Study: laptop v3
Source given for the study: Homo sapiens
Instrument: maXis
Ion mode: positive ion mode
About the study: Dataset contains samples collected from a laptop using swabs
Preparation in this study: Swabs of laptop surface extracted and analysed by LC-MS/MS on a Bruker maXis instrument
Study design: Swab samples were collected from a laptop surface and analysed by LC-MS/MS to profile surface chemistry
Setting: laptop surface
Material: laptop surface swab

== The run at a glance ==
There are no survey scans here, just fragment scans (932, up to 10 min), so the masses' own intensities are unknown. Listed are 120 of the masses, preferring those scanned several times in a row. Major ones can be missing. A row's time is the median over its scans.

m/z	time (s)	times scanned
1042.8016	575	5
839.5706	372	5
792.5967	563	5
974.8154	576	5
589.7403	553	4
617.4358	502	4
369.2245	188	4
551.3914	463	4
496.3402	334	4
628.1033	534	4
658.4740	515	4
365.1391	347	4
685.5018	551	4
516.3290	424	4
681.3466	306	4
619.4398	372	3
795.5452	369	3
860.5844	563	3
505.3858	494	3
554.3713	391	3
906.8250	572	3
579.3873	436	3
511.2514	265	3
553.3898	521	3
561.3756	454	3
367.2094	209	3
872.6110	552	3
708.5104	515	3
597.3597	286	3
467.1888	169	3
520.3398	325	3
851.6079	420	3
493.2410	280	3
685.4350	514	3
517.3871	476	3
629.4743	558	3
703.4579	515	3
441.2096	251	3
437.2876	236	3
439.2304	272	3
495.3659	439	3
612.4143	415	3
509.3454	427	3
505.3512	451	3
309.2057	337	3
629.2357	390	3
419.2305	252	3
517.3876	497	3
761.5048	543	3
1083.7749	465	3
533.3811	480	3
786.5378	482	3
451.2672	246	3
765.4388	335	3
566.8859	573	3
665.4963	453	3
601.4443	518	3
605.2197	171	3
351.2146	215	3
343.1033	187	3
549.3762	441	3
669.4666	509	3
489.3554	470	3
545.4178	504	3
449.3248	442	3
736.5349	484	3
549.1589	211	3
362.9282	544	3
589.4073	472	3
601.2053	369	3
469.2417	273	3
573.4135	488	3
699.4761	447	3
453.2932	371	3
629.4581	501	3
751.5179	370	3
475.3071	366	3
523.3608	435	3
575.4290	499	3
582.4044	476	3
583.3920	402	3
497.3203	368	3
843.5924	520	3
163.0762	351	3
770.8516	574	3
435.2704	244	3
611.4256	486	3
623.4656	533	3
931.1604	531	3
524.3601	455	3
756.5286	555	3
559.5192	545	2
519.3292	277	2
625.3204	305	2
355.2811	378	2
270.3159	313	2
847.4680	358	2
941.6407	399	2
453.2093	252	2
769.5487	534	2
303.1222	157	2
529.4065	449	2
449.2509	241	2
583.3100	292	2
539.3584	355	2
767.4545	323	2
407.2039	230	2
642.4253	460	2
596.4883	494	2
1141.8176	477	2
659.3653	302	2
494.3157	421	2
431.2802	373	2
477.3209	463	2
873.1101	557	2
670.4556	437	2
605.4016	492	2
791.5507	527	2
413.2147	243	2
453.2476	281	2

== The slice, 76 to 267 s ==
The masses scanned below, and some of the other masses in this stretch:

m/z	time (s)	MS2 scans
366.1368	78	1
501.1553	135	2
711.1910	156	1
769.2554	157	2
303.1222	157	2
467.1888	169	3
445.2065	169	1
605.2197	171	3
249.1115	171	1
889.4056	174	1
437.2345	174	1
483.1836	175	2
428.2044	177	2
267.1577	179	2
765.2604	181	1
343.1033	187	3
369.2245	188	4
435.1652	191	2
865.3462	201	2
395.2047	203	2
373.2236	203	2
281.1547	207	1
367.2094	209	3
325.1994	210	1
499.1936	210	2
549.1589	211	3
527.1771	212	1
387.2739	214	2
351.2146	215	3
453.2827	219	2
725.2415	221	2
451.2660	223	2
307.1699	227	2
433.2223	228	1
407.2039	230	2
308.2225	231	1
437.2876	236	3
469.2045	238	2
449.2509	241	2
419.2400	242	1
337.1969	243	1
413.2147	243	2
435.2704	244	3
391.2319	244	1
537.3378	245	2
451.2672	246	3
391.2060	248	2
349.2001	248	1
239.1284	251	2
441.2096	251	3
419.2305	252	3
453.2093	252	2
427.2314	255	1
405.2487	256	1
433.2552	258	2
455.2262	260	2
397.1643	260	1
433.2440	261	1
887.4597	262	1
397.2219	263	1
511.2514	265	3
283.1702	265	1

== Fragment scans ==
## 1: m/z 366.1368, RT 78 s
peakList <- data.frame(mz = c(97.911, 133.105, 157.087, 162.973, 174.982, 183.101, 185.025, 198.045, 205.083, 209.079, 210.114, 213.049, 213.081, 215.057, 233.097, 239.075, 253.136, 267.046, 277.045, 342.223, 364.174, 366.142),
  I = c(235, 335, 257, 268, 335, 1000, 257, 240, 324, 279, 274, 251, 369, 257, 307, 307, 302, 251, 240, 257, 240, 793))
Low-mass fragments fit 157.087 C8H13O3+. Formula: undetermined. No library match.

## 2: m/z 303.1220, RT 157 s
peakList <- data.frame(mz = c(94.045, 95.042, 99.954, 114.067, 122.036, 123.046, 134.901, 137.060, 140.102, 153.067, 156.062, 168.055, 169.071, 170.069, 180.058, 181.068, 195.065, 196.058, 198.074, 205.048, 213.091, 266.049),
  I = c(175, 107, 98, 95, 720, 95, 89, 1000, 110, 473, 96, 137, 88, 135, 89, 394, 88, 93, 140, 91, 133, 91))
C17H19O5+; most likely C17H18O5 as [M+H]+. No structure assigned.
Candidates for C17H18O5 [M+H]+, with the chance of each: COc1ccc(CCC(=O)c2c(O)cc(C)cc2O)cc1O 19% | 1,3-bis(4-hydroxy-3-methoxyphenyl)propan-2-one, COc1cc(CC(=O)Cc2ccc(O)c(OC)c2)ccc1O 6% | Griffithane D, COC1=CC(=O)C(CCCc2ccc(O)c(OC)c2)=CC1=O 4% | other 71%
Peaks: m/z 122.036 C7H6O2+• | m/z 137.060 C8H9O2+ | m/z 195.065 C10H11O4+ | m/z 205.048 C11H9O4+ | m/z 213.091 C14H13O2+

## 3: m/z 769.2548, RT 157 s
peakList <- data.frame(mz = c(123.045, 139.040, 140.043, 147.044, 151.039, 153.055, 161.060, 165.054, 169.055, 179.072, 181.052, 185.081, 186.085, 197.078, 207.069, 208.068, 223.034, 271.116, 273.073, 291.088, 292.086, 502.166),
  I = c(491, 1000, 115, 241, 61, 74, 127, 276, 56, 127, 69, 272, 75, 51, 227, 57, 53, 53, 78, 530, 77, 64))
Tentative composition C35H45O19+.
Peaks: m/z 123.045 C7H7O2+ | m/z 139.040 C7H7O3+ | m/z 147.044 C9H7O2+ | m/z 151.039 C8H7O3+ | m/z 153.055 C8H9O3+ | m/z 161.060 C10H9O2+ | m/z 165.054 C9H9O3+ | m/z 185.081 C9H13O4+ | m/z 271.116 C13H19O6+ | m/z 291.088 C15H15O6+

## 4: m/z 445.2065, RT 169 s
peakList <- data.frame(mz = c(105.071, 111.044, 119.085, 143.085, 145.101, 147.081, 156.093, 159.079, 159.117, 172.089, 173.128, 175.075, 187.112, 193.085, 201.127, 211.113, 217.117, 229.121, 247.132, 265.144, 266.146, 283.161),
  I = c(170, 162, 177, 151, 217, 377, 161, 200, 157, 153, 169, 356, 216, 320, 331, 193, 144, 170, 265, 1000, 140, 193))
Likely dihydrophaseic acid 4-O-glucoside, CC(C=CC1(O)C2(C)COC1(C)CC(OC1OC(CO)C(O)C(O)C1O)C2)=CC(=O)O or a close isomer (C21H32O10, [M+H]+).
Peaks: m/z 105.071 C8H9+ | m/z 111.044 C6H7O2+ | m/z 119.085 C9H11+ | m/z 143.085 C11H11+ | m/z 145.101 C11H13+ | m/z 156.093 C12H12+• | m/z 159.117 C12H15+ | m/z 172.089 C12H12O+• | m/z 175.075 C11H11O2+ | m/z 187.112 C13H15O+ | m/z 193.085 C11H13O3+ | m/z 201.127 C14H17O+ | m/z 229.121 C15H17O2+ | m/z 247.132 C15H19O3+ | m/z 265.144 C15H21O4+

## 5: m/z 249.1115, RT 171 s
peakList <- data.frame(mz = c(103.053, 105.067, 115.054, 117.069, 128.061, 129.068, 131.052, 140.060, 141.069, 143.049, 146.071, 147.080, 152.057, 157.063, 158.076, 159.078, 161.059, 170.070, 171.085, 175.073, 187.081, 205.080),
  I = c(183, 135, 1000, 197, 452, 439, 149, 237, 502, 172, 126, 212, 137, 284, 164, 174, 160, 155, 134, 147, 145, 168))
Ion formula C14H17O4+; adduct and structure open. Much of the strong signal is not assigned to this ion.

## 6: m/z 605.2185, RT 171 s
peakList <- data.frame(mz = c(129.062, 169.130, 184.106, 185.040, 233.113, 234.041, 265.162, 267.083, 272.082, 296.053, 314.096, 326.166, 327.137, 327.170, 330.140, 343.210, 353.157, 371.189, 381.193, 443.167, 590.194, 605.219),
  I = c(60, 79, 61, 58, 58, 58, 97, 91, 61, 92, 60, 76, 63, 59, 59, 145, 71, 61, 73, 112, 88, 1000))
Tentative composition C28H38NaO13+.
Peaks: m/z 233.113 C12H18NaO3+ | m/z 267.083 C11H16NaO6+ | m/z 296.053 C13H12O8+• | m/z 327.170 C22H24NaO+ | m/z 330.140 C26H18+• | m/z 371.189 C15H31O10+ | m/z 381.193 C20H29O7+ | m/z 443.167 C22H28NaO8+ | m/z 590.194 C27H35NaO13+• | m/z 605.219 C28H38NaO13+ precursor

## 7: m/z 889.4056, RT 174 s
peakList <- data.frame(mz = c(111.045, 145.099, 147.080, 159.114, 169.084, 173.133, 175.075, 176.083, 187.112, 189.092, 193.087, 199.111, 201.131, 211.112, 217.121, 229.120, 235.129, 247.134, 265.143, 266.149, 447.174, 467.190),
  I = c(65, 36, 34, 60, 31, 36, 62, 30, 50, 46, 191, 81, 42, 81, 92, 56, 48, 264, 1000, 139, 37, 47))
Likely dihydrophaseic acid 4-O-glucoside, CC(C=CC1(O)C2(C)COC1(C)CC(OC1OC(CO)C(O)C(O)C1O)C2)=CC(=O)O or a close isomer (C21H32O10, [2M+H]+). Another ion of the same compound would help confirm this.
Peaks: m/z 111.045 C6H7O2+ | m/z 175.075 C11H11O2+ | m/z 187.112 C13H15O+ | m/z 189.092 C12H13O2+ | m/z 193.087 C11H13O3+ | m/z 199.111 C14H15O+ | m/z 211.112 C15H15O+ | m/z 217.121 C14H17O2+ | m/z 247.134 C15H19O3+ | m/z 265.143 C15H21O4+ | m/z 467.190 C23H31O10+

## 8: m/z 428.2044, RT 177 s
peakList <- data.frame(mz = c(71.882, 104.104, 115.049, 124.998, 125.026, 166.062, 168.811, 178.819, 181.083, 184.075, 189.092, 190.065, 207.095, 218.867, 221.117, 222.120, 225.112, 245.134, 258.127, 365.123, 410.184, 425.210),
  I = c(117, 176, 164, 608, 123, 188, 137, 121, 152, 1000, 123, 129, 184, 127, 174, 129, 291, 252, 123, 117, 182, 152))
Low-mass fragments fit 115.049 C4H7N2O2+. Formula: undetermined. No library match.

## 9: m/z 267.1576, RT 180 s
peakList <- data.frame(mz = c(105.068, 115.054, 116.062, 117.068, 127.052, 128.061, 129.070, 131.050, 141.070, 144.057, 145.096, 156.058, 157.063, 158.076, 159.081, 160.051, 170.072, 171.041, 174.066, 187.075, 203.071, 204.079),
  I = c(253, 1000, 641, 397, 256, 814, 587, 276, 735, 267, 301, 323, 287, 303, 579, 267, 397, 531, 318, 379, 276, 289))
Tentative composition C15H23O4+. This scan alone may not settle the call. Much of the strong signal is not assigned to this ion.

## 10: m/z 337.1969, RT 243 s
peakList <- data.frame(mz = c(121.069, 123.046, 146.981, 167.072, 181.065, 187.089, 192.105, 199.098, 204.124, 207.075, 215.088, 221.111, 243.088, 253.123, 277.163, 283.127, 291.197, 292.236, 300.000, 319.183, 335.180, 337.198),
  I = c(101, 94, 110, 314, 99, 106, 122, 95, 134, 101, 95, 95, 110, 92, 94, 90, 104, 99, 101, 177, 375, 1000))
Formula: undetermined. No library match.

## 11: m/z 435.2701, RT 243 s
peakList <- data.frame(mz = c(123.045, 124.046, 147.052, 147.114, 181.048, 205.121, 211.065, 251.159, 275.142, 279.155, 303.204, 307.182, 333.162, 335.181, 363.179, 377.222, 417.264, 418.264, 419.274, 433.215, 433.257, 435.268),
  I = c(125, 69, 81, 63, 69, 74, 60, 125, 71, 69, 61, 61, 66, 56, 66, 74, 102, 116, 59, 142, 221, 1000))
Low-mass fragments fit 123.045 C7H7O2+. Formula: undetermined. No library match.

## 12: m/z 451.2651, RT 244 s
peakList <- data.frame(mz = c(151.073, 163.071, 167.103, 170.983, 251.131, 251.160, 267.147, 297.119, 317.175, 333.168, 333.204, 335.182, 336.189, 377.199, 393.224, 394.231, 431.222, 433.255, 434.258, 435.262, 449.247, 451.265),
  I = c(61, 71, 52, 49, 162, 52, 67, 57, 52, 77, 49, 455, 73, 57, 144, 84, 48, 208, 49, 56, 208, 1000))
Mass differences fit H2O to 433.255. Formula: undetermined. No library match.

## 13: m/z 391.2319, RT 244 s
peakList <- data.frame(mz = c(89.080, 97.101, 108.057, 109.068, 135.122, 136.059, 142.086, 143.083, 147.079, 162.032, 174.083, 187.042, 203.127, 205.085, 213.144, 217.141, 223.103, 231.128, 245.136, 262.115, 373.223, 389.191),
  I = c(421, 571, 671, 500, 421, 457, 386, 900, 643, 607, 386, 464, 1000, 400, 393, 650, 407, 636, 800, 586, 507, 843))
Tentative composition C20H33F2O5+. This scan alone may not settle the call.

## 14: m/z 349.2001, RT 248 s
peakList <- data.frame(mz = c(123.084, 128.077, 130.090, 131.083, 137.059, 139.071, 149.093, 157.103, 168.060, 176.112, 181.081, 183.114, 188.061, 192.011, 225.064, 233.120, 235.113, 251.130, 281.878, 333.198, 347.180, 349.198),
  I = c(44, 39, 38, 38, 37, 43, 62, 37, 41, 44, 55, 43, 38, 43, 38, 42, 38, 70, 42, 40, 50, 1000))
Tentative composition C20H29O5+. This scan alone may not settle the call.

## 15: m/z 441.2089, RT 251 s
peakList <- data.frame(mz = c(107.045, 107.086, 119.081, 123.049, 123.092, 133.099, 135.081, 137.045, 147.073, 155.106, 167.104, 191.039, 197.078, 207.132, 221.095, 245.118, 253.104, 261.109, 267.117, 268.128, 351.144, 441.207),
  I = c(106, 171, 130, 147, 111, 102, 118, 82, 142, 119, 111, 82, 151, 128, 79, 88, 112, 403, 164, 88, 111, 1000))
Tentative composition C20H34NaO9+. Another ion of the same compound would help confirm this.

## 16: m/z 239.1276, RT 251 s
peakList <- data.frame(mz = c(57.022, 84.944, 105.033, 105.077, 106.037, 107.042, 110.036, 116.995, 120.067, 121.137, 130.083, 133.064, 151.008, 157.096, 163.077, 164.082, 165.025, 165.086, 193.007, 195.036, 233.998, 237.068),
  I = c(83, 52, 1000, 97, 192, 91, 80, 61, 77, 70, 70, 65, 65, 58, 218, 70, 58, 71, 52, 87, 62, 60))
C13H19O4+; most likely C13H18O4 as [M+H]+. No structure assigned.
Peaks: m/z 105.033 C7H5O+ | m/z 133.064 C9H9O+

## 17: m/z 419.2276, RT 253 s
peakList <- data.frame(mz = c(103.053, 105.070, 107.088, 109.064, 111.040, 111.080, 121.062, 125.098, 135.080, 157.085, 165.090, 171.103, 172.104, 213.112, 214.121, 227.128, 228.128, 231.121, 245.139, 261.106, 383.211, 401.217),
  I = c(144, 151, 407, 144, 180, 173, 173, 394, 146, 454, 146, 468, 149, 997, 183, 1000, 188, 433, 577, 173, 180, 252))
Tentative composition C20H35O9+.
Peaks: m/z 105.070 C8H9+ | m/z 109.064 C7H9O+ | m/z 111.080 C7H11O+ | m/z 135.080 C9H11O+ | m/z 157.085 C8H13O3+ | m/z 165.090 C10H13O2+ | m/z 213.112 C11H17O4+ | m/z 227.128 C12H19O4+ | m/z 231.121 C11H19O5+ | m/z 245.139 C12H21O5+ | m/z 401.217 C20H33O8+

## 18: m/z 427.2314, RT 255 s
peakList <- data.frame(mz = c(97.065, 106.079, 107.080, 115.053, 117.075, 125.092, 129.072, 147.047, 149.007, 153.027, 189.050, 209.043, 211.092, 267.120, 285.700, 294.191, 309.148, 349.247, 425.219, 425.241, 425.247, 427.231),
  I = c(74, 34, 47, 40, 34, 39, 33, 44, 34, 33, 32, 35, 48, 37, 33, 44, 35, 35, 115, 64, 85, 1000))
Tentative composition C20H36NaO8+. Another ion of the same compound would help confirm this.

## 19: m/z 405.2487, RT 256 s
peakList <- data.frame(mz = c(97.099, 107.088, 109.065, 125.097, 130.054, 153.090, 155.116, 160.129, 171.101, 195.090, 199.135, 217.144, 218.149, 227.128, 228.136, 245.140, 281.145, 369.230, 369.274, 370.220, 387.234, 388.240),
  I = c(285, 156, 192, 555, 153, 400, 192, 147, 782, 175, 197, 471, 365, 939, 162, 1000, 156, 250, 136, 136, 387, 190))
Tentative composition C20H37O8+. This scan alone may not settle the call.

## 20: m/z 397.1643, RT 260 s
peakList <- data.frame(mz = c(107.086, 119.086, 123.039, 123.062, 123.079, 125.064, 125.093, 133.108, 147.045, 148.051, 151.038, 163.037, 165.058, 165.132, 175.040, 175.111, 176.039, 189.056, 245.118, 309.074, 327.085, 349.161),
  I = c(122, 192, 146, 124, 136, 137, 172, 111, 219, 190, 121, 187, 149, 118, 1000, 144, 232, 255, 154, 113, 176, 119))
Tentative composition C23H25O6+.
Candidates for C23H24O6 [M+H]+, with the chance of each: CCOC(=O)C(Oc1ccc2oc(C)c(C(=O)OC(C)C)c2c1)c1ccccc1 20% | CCCCOc1ccc2c(=O)c(Oc3ccc4c(c3)OCCCO4)c(C)oc2c1 5% | other 75%
Peaks: m/z 107.086 C8H11+ | m/z 119.086 C9H11+ | m/z 148.051 C9H8O2+• | m/z 151.038 C8H7O3+ | m/z 175.040 C10H7O3+ | m/z 175.111 C12H15O+ | m/z 189.056 C11H9O3+ | m/z 245.118 C15H17O3+ | m/z 309.074 C18H13O5+ | m/z 327.085 C18H15O6+

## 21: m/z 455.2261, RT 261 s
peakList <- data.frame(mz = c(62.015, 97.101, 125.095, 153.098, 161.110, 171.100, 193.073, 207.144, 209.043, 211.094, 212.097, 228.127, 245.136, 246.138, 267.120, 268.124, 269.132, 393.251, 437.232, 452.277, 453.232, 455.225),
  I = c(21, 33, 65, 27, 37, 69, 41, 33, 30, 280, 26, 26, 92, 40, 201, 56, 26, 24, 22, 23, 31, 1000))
Tentative composition C21H36NaO9+. This scan alone may not settle the call.
Peaks: m/z 97.101 C7H13+ | m/z 171.100 C7H16NaO3+ | m/z 211.094 C9H16NaO4+ | m/z 245.136 C10H22NaO5+ | m/z 267.120 C12H20NaO5+ | m/z 455.225 C21H36NaO9+ precursor

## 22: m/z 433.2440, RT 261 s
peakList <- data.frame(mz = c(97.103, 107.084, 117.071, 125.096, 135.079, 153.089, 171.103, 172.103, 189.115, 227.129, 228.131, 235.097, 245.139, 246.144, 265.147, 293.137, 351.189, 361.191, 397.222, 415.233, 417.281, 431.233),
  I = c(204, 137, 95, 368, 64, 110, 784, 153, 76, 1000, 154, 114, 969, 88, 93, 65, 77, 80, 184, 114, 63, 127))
Tentative composition C21H37O9+.
Peaks: m/z 125.096 C8H13O+ | m/z 135.079 C9H11O+ | m/z 227.129 C12H19O4+ | m/z 235.097 C13H15O4+ | m/z 245.139 C12H21O5+ | m/z 397.222 C21H33O7+ | m/z 415.233 C21H35O8+

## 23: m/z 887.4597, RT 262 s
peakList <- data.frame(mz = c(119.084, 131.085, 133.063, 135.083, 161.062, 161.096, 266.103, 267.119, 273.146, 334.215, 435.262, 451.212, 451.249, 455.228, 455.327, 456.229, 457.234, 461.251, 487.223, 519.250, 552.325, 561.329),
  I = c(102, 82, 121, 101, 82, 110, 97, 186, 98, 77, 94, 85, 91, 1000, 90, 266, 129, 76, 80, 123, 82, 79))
Tentative composition C42H72NaO18+.
Peaks: m/z 131.085 C10H11+ | m/z 161.096 C11H13O+ | m/z 267.119 C12H20NaO5+ | m/z 273.146 C15H22NaO3+ | m/z 561.329 C28H49O11+

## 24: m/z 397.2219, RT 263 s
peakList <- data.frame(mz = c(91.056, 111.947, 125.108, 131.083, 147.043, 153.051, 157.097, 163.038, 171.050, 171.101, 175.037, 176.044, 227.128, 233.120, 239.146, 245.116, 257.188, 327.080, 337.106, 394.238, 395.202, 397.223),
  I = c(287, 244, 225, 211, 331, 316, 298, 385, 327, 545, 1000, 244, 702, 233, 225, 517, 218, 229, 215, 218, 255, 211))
Low-mass fragments fit 125.108 C7H13N2+. Formula: undetermined. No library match.

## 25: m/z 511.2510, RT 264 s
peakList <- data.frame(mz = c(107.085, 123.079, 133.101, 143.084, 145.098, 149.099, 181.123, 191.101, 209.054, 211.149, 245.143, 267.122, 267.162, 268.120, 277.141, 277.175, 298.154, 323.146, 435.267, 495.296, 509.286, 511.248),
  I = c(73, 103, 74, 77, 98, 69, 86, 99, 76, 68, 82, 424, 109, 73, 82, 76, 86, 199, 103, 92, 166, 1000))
Low-mass fragments fit 133.101 C10H13+, 107.085 C8H11+. Formula: undetermined. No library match.

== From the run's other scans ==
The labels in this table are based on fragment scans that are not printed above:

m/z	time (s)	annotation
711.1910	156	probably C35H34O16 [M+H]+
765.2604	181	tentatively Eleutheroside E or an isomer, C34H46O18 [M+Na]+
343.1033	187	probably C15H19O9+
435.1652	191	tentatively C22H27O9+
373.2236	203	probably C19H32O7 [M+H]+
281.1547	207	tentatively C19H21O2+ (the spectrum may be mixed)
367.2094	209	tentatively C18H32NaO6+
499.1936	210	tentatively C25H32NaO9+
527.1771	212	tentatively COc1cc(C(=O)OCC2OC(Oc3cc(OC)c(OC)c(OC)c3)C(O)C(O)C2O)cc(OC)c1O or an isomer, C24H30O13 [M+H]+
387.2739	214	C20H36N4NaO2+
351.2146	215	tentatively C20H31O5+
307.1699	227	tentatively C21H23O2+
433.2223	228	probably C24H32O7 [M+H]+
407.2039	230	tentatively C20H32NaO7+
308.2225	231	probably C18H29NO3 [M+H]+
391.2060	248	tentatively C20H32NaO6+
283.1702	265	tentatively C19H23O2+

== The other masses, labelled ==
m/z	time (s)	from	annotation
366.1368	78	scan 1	unknown
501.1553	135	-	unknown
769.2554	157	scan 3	tentatively C35H45O19+
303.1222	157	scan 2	probably C17H18O5 [M+H]+
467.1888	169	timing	probably [M+Na]+ of the molecule that gives 445.2065 (likely dihydrophaseic acid 4-O-glucoside or an isomer)
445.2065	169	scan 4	likely dihydrophaseic acid 4-O-glucoside or an isomer, C21H32O10 [M+H]+
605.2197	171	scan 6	tentatively C28H38NaO13+
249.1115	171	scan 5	probably C14H17O4+ (the spectrum may be mixed)
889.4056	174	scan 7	likely dihydrophaseic acid 4-O-glucoside or an isomer, C21H32O10 [2M+H]+
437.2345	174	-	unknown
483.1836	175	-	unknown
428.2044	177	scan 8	unknown
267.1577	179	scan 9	tentatively C15H23O4+ (the spectrum may be mixed)
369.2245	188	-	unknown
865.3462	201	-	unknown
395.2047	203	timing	probably [M+Na]+ of the molecule that gives 373.2236 (C19H32O7)
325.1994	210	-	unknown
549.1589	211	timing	probably [M+Na]+ of the molecule that gives 527.1771 (C24H30O13)
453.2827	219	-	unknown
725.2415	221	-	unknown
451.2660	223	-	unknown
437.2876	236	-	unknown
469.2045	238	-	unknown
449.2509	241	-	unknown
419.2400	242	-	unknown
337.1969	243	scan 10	unknown
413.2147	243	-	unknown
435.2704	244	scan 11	unknown
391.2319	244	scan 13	tentatively C20H33F2O5+
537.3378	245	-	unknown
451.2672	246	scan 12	unknown
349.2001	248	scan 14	tentatively C20H29O5+
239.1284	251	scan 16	probably C13H18O4 [M+H]+
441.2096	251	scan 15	tentatively C20H34NaO9+
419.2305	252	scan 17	tentatively C20H35O9+
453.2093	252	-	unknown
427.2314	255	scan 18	tentatively C20H36NaO8+
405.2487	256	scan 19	tentatively C20H37O8+
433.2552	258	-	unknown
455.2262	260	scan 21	tentatively C21H36NaO9+
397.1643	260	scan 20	tentatively C23H25O6+
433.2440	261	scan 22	tentatively C21H37O9+
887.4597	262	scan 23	tentatively C42H72NaO18+
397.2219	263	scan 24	unknown
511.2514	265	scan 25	unknown

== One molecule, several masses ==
- At 169 s, 2 masses probably come from one molecule, likely dihydrophaseic acid 4-O-glucoside or an isomer (C21H32O10): 445.2065 [M+H]+ and 467.1888 [M+Na]+.
- At 203 s, 2 masses probably come from one molecule, C19H32O7: 373.2236 [M+H]+ and 395.2047 [M+Na]+.
- At 212 s, 2 masses probably come from one molecule, tentatively COc1cc(C(=O)OCC2OC(Oc3cc(OC)c(OC)c(OC)c3)C(O)C(O)C2O)cc(OC)c1O or an isomer (C24H30O13): 527.1771 [M+H]+ and 549.1589 [M+Na]+.